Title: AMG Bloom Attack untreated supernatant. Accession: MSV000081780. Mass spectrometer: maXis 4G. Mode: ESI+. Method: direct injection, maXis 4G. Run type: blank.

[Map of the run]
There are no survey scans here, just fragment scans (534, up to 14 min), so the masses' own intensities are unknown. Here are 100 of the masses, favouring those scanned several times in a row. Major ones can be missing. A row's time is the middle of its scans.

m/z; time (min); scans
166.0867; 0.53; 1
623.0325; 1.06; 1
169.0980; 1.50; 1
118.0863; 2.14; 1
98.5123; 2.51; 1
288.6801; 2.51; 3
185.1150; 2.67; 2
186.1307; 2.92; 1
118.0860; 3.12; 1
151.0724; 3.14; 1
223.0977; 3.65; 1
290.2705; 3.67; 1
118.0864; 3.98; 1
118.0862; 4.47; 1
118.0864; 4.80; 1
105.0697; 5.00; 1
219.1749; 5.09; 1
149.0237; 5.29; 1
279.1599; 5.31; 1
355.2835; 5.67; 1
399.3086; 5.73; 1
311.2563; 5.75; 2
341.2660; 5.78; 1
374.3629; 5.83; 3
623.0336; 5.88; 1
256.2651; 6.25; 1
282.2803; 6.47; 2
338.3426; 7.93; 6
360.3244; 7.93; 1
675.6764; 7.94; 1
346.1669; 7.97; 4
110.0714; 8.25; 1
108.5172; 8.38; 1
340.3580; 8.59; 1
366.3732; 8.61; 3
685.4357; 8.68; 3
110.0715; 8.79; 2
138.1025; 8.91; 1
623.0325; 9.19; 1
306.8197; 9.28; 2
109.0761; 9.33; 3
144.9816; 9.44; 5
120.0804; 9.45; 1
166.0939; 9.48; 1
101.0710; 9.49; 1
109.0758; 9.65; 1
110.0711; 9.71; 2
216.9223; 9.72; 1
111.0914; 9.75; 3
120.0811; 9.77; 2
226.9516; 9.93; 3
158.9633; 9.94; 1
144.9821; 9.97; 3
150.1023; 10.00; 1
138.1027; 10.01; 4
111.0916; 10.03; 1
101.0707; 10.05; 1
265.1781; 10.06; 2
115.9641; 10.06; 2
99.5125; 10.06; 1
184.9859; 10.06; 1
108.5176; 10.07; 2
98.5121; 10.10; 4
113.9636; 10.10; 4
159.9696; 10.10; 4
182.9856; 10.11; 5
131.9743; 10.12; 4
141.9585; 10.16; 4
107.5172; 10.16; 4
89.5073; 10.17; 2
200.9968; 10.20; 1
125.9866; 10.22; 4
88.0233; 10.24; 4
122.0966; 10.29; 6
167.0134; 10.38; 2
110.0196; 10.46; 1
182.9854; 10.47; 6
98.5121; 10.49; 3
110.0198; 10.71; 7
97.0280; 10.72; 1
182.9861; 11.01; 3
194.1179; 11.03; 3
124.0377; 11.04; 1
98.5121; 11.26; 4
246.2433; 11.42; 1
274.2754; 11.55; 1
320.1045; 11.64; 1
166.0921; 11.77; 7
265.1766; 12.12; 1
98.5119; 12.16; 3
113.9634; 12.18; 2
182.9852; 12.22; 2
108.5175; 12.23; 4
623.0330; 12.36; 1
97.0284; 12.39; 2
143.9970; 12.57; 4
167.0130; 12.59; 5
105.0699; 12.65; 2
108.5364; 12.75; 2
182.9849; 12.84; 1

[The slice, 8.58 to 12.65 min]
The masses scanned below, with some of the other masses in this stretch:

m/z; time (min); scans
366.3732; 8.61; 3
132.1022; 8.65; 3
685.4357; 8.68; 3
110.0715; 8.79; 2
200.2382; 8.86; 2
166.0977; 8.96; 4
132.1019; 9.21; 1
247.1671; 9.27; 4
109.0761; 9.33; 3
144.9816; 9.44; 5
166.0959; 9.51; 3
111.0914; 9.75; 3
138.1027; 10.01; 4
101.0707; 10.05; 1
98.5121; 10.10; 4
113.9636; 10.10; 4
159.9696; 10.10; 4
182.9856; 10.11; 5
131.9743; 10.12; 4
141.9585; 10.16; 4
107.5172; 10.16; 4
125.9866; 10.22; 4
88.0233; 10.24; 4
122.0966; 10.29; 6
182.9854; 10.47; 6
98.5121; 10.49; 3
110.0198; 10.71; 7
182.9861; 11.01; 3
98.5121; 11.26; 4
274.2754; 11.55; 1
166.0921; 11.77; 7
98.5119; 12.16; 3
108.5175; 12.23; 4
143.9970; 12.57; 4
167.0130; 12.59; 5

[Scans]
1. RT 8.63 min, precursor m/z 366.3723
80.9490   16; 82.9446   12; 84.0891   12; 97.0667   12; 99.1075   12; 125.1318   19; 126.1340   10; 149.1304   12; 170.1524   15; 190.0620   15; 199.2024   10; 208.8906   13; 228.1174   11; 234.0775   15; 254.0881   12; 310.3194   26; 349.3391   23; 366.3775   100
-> Fragments with one fitting formula: 125.1318 C9H17+. No confident formula. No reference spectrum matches.

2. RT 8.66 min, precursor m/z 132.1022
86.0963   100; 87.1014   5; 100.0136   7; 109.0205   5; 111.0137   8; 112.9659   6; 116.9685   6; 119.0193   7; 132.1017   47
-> [M+H]+ of C6H13NO2; a weak lead is Leucine, CC(C)CC(N)C(=O)O or something close to it. (p = 0.51). Class: Carboxylic acids and derivatives. This scan alone may not settle the call.
Fragment ions:
  86.0963: C5H12N+ (CH2O2 lost)
  132.1017: C6H14NO2+ (precursor)

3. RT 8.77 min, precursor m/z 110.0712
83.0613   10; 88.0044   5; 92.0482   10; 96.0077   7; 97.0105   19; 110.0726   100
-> Ion formula probably C5H8N3+.

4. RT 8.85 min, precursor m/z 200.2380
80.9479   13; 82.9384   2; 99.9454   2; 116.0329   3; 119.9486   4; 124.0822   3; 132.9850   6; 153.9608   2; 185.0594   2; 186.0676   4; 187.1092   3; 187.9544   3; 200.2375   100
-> Ion formula probably C13H30N+.

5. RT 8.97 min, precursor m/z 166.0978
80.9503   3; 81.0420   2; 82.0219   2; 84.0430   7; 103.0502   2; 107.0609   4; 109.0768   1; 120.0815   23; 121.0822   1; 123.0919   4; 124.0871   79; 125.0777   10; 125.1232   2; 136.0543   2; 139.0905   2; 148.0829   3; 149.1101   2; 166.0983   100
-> Ion C8H12N3O+, likely [M+H]+ of C8H11N3O; structure open. This scan alone may not settle the call. (p = 0.92).
Possible structures for C8H11N3O [M+H]+ (probability):
  7% N-(2,5-dimethylpyrimidin-4-yl)acetamide, CC(=O)Nc1nc(C)ncc1C (in silico)
  3% N-(4,6-dimethylpyrimidin-2-yl)acetamide, CC(=O)Nc1nc(C)cc(C)n1
  90% something else
Fragment ions:
  107.0609: C6H7N2+ (C2H5NO lost)
  123.0919: C7H11N2+ (HNCO lost)
  124.0871: C6H10N3+ (C2H2O lost)
  166.0983: C8H12N3O+ (precursor)

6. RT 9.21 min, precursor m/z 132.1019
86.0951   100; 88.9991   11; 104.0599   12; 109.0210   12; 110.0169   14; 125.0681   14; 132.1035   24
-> The ion is C6H14NO2+. This scan alone may not settle the call.

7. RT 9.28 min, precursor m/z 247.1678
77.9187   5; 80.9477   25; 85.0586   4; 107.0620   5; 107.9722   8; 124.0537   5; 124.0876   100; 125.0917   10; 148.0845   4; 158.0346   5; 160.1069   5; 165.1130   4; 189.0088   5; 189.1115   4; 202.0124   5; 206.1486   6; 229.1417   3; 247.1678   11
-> The ion is C12H19N6+. This scan alone may not settle the call. (p = 0.90).
Fragment ions:
  124.0876: C6H10N3+
  165.1130: C8H13N4+ (C4H6N2 lost)
  247.1678: C12H19N6+ (precursor)

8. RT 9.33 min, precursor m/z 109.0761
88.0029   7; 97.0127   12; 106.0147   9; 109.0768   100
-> Ion formula probably C6H9N2+. This scan alone may not settle the call.

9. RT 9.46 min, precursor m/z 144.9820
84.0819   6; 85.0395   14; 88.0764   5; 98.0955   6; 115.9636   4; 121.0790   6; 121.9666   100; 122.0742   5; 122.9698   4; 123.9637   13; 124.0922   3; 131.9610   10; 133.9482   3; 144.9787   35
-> Likely inorganic or metal-containing ion. (p = 0.80)

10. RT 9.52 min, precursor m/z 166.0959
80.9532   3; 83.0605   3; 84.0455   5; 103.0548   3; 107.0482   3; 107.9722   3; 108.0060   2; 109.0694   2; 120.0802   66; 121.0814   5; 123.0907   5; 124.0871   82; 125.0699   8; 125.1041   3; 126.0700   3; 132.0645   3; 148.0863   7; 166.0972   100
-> Fragments with one fitting formula: 148.0863 C8H10N3+, 120.0802 C8H10N+. No confident formula. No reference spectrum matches.

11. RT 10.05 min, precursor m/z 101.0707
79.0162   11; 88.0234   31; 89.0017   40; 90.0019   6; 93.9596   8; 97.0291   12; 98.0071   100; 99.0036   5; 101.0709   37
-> Ion formula probably C4H9N2O+. This scan alone may not settle the call. Much of the strong signal is not assigned to this ion.

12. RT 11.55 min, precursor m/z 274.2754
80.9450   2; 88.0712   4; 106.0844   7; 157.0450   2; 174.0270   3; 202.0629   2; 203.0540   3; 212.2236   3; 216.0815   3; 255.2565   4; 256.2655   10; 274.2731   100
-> The ion is C16H36NO2+.

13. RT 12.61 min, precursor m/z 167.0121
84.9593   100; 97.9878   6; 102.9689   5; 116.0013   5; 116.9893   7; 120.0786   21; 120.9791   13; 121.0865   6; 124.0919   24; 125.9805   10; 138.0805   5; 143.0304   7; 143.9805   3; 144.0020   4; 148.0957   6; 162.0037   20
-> Likely calcium adduct ion: CaC5H7N2O2+. (p = 0.86)

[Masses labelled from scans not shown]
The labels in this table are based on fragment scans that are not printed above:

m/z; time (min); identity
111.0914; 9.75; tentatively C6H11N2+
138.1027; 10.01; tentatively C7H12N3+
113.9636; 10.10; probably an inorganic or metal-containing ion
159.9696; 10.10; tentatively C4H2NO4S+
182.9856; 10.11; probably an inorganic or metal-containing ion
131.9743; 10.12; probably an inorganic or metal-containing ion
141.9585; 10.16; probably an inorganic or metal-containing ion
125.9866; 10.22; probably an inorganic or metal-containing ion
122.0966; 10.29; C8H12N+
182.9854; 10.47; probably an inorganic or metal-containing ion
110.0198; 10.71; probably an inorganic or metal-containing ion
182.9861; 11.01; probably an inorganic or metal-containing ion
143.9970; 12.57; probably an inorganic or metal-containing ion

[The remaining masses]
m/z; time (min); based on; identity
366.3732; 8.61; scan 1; not assigned
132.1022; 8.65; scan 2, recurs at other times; tentatively Leucine or an isomer, C6H13NO2 [M+H]+ (perhaps background, or a peak's tail)
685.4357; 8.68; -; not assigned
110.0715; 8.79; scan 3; tentatively C5H8N3+
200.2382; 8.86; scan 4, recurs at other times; tentatively C13H30N+ (perhaps background, or a peak's tail)
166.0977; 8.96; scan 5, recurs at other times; probably C8H11N3O [M+H]+ (perhaps background, or a peak's tail)
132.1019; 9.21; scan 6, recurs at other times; probably C6H14NO2+ (perhaps background, or a peak's tail)
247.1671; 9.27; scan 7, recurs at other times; probably C12H19N6+ (perhaps background, or a peak's tail)
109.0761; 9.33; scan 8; tentatively C6H9N2+
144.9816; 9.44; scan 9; probably an inorganic or metal-containing ion
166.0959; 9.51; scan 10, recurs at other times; not assigned (perhaps background, or a peak's tail)
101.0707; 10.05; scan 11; tentatively C4H9N2O+ (the spectrum may be mixed)
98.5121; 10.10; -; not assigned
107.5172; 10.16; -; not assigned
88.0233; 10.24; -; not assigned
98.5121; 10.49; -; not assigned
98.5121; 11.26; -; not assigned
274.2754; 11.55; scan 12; probably C16H36NO2+
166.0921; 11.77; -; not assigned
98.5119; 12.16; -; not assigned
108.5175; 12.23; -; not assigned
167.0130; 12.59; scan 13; probably a calcium adduct ion